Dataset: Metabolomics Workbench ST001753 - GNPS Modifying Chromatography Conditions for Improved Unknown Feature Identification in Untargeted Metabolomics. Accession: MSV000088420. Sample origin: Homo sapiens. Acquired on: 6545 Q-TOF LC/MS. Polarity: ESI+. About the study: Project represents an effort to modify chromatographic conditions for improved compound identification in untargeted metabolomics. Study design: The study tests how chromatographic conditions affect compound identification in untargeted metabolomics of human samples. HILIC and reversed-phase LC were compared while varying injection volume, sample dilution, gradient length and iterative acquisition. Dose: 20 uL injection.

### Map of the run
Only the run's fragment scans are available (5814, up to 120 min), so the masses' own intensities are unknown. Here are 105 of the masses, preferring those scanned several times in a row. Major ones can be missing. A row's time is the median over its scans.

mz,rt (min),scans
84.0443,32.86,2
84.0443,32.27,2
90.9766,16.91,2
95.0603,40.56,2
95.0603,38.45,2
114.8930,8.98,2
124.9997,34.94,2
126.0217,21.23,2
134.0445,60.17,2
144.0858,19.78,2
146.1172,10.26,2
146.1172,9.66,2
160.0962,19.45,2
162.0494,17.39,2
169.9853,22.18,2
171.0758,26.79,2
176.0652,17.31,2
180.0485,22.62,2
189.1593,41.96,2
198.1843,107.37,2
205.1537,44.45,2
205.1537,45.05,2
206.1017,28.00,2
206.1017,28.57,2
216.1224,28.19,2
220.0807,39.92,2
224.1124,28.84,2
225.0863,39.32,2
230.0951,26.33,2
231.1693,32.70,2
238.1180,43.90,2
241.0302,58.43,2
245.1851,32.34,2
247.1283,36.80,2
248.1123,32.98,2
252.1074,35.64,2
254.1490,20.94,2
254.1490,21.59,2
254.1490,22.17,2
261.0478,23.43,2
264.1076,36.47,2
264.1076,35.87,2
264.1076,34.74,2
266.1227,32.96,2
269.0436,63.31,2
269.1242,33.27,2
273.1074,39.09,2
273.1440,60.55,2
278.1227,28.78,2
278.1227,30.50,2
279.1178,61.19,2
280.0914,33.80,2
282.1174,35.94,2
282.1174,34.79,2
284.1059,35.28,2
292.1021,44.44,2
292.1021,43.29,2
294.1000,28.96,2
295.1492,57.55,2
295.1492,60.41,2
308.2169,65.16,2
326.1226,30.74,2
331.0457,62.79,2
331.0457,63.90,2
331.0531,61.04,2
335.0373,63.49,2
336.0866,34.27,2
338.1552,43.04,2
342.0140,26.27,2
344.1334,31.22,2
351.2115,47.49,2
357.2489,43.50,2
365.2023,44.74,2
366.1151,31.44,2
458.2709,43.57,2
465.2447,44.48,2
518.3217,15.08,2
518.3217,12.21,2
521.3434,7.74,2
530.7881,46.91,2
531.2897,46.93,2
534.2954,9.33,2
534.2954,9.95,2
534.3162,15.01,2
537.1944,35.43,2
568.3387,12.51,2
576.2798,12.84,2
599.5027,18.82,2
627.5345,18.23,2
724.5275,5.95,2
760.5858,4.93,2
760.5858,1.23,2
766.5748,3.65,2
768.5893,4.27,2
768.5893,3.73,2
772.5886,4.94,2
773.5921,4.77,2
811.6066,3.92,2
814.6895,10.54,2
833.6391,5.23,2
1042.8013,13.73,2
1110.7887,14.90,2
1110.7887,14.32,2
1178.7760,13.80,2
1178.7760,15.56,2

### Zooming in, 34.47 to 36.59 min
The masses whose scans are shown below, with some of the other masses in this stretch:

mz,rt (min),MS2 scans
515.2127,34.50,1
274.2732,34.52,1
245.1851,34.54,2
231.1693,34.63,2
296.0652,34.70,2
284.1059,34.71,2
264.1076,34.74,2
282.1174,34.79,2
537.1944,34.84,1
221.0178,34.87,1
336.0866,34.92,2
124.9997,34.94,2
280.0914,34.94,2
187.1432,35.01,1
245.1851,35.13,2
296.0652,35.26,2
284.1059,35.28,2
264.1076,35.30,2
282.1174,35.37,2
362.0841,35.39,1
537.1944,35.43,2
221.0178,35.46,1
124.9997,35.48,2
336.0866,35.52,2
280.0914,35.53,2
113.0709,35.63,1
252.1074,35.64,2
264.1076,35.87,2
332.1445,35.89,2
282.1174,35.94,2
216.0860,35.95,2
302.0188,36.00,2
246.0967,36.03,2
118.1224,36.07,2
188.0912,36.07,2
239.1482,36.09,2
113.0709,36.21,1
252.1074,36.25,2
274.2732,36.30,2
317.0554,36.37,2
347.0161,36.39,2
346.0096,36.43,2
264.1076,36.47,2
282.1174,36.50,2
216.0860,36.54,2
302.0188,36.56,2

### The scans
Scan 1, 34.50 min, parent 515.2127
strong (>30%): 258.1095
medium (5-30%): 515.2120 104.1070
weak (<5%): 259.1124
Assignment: The ion is C16H41N2O12P2+.
Peak formulas, by exact mass: 104.1070 C5H14NO+ | 258.1095 C8H21NO6P+ | 515.2120 precursor

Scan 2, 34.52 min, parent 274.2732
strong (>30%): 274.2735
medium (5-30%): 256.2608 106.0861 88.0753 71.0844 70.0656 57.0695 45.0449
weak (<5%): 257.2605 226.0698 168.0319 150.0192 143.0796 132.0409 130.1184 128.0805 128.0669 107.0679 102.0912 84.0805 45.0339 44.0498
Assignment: Tentatively Lauryldiethanolamine, CCCCCCCCCCCCN(CCO)CCO or a related isomer (C16H35NO2, [M+H]+).
Peak formulas, by exact mass: 44.0498 C2H6N+ | 45.0339 C2H5O+ | 57.0695 C4H9+ | 70.0656 C4H8N+ | 71.0844 C5H11+ | 84.0805 C5H10N+ | 88.0753 C4H10NO+ | 102.0912 C5H12NO+ | 106.0861 C4H12NO2+ | 274.2735 precursor

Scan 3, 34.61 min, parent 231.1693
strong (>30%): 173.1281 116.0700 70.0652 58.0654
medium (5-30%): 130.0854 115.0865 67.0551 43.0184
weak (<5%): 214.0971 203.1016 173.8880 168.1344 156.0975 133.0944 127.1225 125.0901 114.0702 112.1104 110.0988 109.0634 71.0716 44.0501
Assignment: The ion is C11H23N2O3+.
Peak formulas, by exact mass: 43.0184 C2H3O+ | 58.0654 C3H8N+ | 67.0551 C5H7+ | 70.0652 C4H8N+ | 115.0865 C5H11N2O+ | 116.0700 C5H10NO2+ | 130.0854 C6H12NO2+ | 173.1281 C8H17N2O2+

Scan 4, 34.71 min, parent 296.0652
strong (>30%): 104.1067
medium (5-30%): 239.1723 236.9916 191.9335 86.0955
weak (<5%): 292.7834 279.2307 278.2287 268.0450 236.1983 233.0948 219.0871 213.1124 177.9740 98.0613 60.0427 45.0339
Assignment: Likely Glycero-3-phosphocholine, C[N+](C)(C)CCOP(=O)([O-])OCC(O)CO (C8H20NO6P, [M+K]+). Class: Glycerophospholipids.
Chance of each structure for C8H20NO6P [M+K]+: Glycero-3-phosphocholine, C[N+](C)(C)CCOP(=O)([O-])OCC(O)CO, p=0.84 | other, p=0.16
Peak formulas, by exact mass: 86.0955 C5H12N+ | 104.1067 C5H14NO+ choline | 236.9916 C5H11KO6P+

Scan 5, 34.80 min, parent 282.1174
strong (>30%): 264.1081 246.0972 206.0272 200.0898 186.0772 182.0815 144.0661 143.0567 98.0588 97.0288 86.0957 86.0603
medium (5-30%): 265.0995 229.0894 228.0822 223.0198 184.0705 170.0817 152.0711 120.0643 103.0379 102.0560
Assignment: Likely formula C10H19NO8 ([M+H]+, ion C10H20NO8+).
Chance of each structure for C10H19NO8 [M+H]+: CC(O)C(NCC1(O)OCC(O)C(O)C1O)C(=O)O, p=0.09 | CC(O)C(NC(C=O)C(O)C(O)C(O)CO)C(=O)O (in silico), p=0.09 | N-(1-Deoxy-1-fructosyl)threonine, CC(O)C(NCC1(O)OC(CO)C(O)C1O)C(=O)O, p=0.04 | other, p=0.78
Peak formulas, by exact mass: 86.0603 C4H8NO+ | 86.0957 C5H12N+ | 97.0288 C5H5O2+ | 103.0379 C4H7O3+ | 144.0661 C6H10NO3+ | 152.0711 C8H10NO2+ | 170.0817 C8H12NO3+ | 182.0815 C9H12NO3+ | 246.0972 C10H16NO6+ | 264.1081 C10H18NO7+

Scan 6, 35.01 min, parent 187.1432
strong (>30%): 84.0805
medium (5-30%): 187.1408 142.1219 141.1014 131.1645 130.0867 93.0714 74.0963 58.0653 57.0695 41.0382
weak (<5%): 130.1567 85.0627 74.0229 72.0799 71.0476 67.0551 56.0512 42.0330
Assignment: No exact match. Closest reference: NIL, CC(N)=NCCCCC(N)C(=O)O ([M+H]+ 188.1394), shifted by -0.9952 (+CH -N). (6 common, 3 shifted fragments) So [M+H]+ of C9H18N2O2. The formula is firmer than the structure.
Peak formulas, by exact mass: 41.0382 C3H5+ | 42.0330 C2H4N+ | 57.0695 C4H9+ | 58.0653 C3H8N+ | 67.0551 C5H7+ | 84.0805 C5H10N+ | 130.0867 C6H12NO2+ | 142.1219 C8H16NO+

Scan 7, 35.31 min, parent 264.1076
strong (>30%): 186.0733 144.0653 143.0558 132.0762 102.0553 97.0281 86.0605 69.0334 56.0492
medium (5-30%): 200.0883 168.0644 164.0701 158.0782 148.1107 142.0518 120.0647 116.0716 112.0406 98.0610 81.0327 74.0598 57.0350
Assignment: The ion is C10H18NO7+.
Peak formulas, by exact mass: 56.0492 C3H6N+ | 69.0334 C4H5O+ | 74.0598 C3H8NO+ | 81.0327 C5H5O+ | 86.0605 C4H8NO+ | 97.0281 C5H5O2+ | 102.0553 C4H8NO2+ | 120.0647 C4H10NO3+ | 144.0653 C6H10NO3+ | 164.0701 C9H10NO2+ | 168.0644 C8H10NO3+

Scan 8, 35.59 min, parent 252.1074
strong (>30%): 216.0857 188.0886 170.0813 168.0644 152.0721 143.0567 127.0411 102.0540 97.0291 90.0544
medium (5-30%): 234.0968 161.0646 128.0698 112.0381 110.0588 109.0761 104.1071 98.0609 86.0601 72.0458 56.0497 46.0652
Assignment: Likely formula C9H17NO7 ([M+H]+, ion C9H18NO7+). Class: Carboxylic acids and derivatives.
Peak formulas, by exact mass: 46.0652 C2H8N+ | 56.0497 C3H6N+ | 86.0601 C4H8NO+ | 90.0544 C3H8NO2+ | 97.0291 C5H5O2+ | 98.0609 C5H8NO+ | 102.0540 C4H8NO2+ | 104.1071 C5H14NO+ | 127.0411 C9H5N+• | 128.0698 C6H10NO2+ | 168.0644 C8H10NO3+ | 170.0813 C8H12NO3+ | 216.0857 C9H14NO5+ | 234.0968 C9H16NO6+

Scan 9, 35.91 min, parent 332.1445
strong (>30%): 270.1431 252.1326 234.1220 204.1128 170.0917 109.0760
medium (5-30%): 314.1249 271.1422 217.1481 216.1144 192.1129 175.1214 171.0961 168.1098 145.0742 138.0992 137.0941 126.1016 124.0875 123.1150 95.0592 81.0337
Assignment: Likely formula C13H21N3O7 ([M+H]+, ion C13H22N3O7+).
Chance of each structure for C13H21N3O7 [M+H]+: Cn1cnc(CC(NCC(=O)C(O)C(O)C(O)CO)C(=O)O)c1 (in silico), p=0.08 | Cn1cnc(CC(NCC2(O)OC(CO)C(O)C2O)C(=O)O)c1 (in silico), p=0.04 | other, p=0.88
Peak formulas, by exact mass: 81.0337 C5H5O+ | 109.0760 C6H9N2+ | 124.0875 C6H10N3+ | 126.1016 C6H12N3+ | 170.0917 C7H12N3O2+ | 192.1129 C10H14N3O+ | 204.1128 C11H14N3O+ | 252.1326 C12H18N3O3+ | 270.1431 C12H20N3O4+

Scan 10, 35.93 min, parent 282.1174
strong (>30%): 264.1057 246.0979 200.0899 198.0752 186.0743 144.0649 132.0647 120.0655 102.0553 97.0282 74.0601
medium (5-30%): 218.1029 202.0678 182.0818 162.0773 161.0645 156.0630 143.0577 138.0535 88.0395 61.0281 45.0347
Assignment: Likely formula C10H19NO8 ([M+H]+, ion C10H20NO8+).
Chance of each structure for C10H19NO8 [M+H]+: CC(O)C(NCC1(O)OCC(O)C(O)C1O)C(=O)O, p=0.09 | CC(O)C(NCC(=O)C(O)C(O)C(O)CO)C(=O)O, p=0.06 | CC(O)C(NC(C=O)C(O)C(O)C(O)CO)C(=O)O (in silico), p=0.06 | N-(1-Deoxy-1-fructosyl)threonine, CC(O)C(NCC1(O)OC(CO)C(O)C1O)C(=O)O, p=0.04 | other, p=0.75
Peak formulas, by exact mass: 61.0281 C2H5O2+ | 74.0601 C3H8NO+ | 88.0395 C3H6NO2+ | 97.0282 C5H5O2+ | 102.0553 C4H8NO2+ | 120.0655 C4H10NO3+ | 132.0647 C5H10NO3+ | 144.0649 C6H10NO3+ | 182.0818 C9H12NO3+ | 198.0752 C9H12NO4+ | 218.1029 C9H16NO5+ | 246.0979 C10H16NO6+

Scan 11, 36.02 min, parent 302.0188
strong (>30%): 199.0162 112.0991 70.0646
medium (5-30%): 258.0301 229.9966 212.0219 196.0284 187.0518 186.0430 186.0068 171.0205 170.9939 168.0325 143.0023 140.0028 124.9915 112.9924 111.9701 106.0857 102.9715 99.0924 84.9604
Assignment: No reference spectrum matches. Formula: undetermined. Losses from the precursor: CO2 to 258.0301. Fragments with one fitting formula: 99.0924 C5H11N2+, 70.0646 C4H8N+. Often a marker: 70.0646 (proline immonium); isomers are possible.

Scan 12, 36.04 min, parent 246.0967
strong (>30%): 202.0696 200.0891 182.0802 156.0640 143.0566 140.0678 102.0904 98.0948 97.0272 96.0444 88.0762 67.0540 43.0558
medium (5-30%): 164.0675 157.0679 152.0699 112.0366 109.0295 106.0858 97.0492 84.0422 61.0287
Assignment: Likely formula C10H15NO6 ([M+H]+, ion C10H16NO6+).

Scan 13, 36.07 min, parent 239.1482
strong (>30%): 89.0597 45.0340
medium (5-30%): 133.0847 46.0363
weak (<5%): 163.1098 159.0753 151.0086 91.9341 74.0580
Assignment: [M+H]+ of C10H22O6; probably pentaethylene glycol, OCCOCCOCCOCCOCCO or a near isomer. Class: Organooxygen compounds.
Chance of each structure for C10H22O6 [M+H]+: pentaethylene glycol, OCCOCCOCCOCCOCCO, p=0.38 | other, p=0.62
Peak formulas, by exact mass: 45.0340 C2H5O+ | 89.0597 C4H9O2+

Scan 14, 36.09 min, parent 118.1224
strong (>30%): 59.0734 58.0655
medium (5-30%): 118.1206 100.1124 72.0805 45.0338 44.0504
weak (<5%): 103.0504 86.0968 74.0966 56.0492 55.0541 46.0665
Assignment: Likely N,N-Diethylethanolamine, CCN(CC)CCO (C6H15NO, [M+H]+). Class: Organonitrogen compounds.
Chance of each structure for C6H15NO [M+H]+: N,N-Diethylethanolamine, CCN(CC)CCO, p=0.80 | other, p=0.20
Peak formulas, by exact mass: 44.0504 C2H6N+ | 45.0338 C2H5O+ | 58.0655 C3H8N+ | 72.0805 C4H10N+ | 74.0966 C4H12N+ | 86.0968 C5H12N+ | 100.1124 C6H14N+

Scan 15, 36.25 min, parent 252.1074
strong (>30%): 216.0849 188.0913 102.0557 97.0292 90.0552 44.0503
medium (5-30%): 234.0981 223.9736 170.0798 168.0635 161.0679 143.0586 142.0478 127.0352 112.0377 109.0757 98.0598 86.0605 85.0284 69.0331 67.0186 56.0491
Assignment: Likely formula C9H17NO7 ([M+H]+, ion C9H18NO7+). Class: Carboxylic acids and derivatives.
Chance of each structure for C9H17NO7 [M+H]+: N-(1-Deoxy-1-fructosyl)alanine, CC(NCC1(O)OC(CO)C(O)C1O)C(=O)O, p=0.17 | N-(1-deoxy-fructopyranos-1-yl)-alanine betaine, CC(NCC1(O)OCC(O)C(O)C1O)C(=O)O, p=0.11 | CC(NCC(=O)C(O)C(O)C(O)CO)C(=O)O, p=0.06 | CC(NC(C=O)C(O)C(O)C(O)CO)C(=O)O, p=0.04 | CC(NC1(CO)OCC(O)C(O)C1O)C(=O)O, p=0.04 | other, p=0.58
Peak formulas, by exact mass: 44.0503 C2H6N+ | 56.0491 C3H6N+ | 67.0186 C4H3O+ | 69.0331 C4H5O+ | 85.0284 C4H5O2+ | 86.0605 C4H8NO+ | 90.0552 C3H8NO2+ | 97.0292 C5H5O2+ | 98.0598 C5H8NO+ | 102.0557 C4H8NO2+ | 188.0913 C8H14NO4+ | 234.0981 C9H16NO6+

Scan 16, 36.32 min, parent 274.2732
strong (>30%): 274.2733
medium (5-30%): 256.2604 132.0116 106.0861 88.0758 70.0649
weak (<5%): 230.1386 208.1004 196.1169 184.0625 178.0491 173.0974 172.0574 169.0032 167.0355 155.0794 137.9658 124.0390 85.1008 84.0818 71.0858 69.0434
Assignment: Likely formula C16H35NO2 ([M+H]+, ion C16H36NO2+).

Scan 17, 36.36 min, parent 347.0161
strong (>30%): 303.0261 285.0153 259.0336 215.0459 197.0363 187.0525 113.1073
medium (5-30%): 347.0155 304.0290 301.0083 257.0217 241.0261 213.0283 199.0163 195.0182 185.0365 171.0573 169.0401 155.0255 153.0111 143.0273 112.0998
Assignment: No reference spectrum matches. Formula: undetermined. Losses from the precursor: CO2 to 303.0261. Fragments with one fitting formula: 113.1073 C6H13N2+.

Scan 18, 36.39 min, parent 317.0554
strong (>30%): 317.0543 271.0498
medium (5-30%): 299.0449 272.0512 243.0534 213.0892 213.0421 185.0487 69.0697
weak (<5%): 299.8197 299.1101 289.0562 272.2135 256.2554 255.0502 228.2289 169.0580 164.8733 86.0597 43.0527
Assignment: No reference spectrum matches. Formula candidates: C10H13N4O6S+, score 0.18. Losses from the precursor: H2O to 299.0449, CH2O2 to 271.0498. Fragments with one fitting formula: 69.0697 C5H9+.

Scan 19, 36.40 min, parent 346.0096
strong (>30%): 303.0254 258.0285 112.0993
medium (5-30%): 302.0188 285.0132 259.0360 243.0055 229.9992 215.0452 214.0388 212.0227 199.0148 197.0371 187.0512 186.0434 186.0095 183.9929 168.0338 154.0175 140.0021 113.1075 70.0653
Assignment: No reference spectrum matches. Formula: undetermined. Losses from the precursor: CO2 to 302.0188. Fragments with one fitting formula: 113.1075 C6H13N2+, 70.0653 C4H8N+.

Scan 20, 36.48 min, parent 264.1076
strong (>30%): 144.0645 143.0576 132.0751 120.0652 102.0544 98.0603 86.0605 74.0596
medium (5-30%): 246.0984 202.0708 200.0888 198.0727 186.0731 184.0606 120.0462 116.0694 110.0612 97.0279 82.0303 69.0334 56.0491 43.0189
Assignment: Ion formula probably C10H18NO7+.
Peak formulas, by exact mass: 56.0491 C3H6N+ | 69.0334 C4H5O+ | 74.0596 C3H8NO+ | 86.0605 C4H8NO+ | 97.0279 C5H5O2+ | 98.0603 C5H8NO+ | 102.0544 C4H8NO2+ | 120.0652 C4H10NO3+ | 144.0645 C6H10NO3+ | 184.0606 C8H10NO4+ | 202.0708 C8H12NO5+ | 246.0984 C10H16NO6+

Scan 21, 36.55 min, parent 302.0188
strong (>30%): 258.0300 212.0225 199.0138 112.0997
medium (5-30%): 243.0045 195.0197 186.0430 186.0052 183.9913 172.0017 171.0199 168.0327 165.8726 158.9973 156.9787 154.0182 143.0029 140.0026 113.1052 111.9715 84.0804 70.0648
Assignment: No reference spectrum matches. Formula: undetermined. Losses from the precursor: CO2 to 258.0300. Fragments with one fitting formula: 84.0804 C5H10N+, 70.0648 C4H8N+. Often a marker: 84.0804 (lysine or pipecolate immonium), 70.0648 (proline immonium); isomers are possible.

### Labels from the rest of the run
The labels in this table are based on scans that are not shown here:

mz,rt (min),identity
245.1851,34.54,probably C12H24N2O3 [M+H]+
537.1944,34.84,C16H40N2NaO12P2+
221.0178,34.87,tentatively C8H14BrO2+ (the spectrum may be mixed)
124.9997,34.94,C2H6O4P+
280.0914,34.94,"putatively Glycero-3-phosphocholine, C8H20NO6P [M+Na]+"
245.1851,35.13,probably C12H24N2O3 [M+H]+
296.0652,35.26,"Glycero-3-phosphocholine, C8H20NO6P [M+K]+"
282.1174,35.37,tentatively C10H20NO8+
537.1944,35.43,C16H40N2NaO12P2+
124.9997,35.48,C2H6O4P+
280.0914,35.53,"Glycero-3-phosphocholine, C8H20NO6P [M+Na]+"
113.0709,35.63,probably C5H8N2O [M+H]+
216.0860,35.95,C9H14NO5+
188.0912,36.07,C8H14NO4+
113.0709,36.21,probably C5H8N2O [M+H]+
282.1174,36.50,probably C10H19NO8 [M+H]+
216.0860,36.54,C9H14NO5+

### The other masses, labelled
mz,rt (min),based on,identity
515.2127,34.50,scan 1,C16H41N2O12P2+
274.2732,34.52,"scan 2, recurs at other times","tentatively Lauryldiethanolamine or an isomer, C16H35NO2 [M+H]+, usually a lab contaminant (perhaps background, or a peak's tail)"
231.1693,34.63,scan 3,C11H23N2O3+
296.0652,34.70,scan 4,"likely Glycero-3-phosphocholine, C8H20NO6P [M+K]+"
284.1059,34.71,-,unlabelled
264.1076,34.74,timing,probably [M+H-H2O]+ of the molecule that gives 282.1174 (C10H19NO8)
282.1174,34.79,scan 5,probably C10H19NO8 [M+H]+
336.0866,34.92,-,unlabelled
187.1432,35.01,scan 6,probably C9H18N2O2 [M+H]+
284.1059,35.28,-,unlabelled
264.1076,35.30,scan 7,C10H18NO7+
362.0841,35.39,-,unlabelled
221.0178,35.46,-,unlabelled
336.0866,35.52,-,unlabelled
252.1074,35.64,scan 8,probably C9H17NO7 [M+H]+
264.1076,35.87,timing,probably [M+H-H2O]+ of the molecule that gives 282.1174 (C10H19NO8)
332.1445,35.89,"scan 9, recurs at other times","probably C13H21N3O7 [M+H]+ (perhaps background, or a peak's tail)"
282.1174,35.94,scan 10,probably C10H19NO8 [M+H]+
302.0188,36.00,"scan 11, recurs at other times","unlabelled (perhaps background, or a peak's tail)"
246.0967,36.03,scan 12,probably C10H15NO6 [M+H]+
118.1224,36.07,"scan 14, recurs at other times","likely N,N-Diethylethanolamine, C6H15NO [M+H]+, usually a lab contaminant (perhaps background, or a peak's tail)"
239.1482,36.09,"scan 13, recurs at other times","likely pentaethylene glycol or an isomer, C10H22O6 [M+H]+, usually a lab contaminant (perhaps background, or a peak's tail)"
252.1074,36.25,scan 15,probably C9H17NO7 [M+H]+
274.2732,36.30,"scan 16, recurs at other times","probably C16H35NO2 [M+H]+ (perhaps background, or a peak's tail)"
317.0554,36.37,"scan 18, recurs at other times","unlabelled (perhaps background, or a peak's tail)"
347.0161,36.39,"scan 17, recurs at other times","unlabelled (perhaps background, or a peak's tail)"
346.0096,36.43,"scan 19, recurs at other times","unlabelled (perhaps background, or a peak's tail)"
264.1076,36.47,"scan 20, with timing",probably [M+H-H2O]+ of the molecule that gives 282.1174 (C10H19NO8)
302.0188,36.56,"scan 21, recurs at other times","unlabelled (perhaps background, or a peak's tail)"

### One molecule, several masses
- At 34.79 min, 2 masses probably come from one molecule, C10H19NO8: 282.1174 [M+H]+ and 264.1076 [M+H-H2O]+.
- At 35.94 min, 2 masses probably come from one molecule, C10H19NO8: 282.1174 [M+H]+ and 264.1076 [M+H-H2O]+.
- At 36.50 min, 2 masses probably come from one molecule, C10H19NO8: 282.1174 [M+H]+ and 264.1076 [M+H-H2O]+.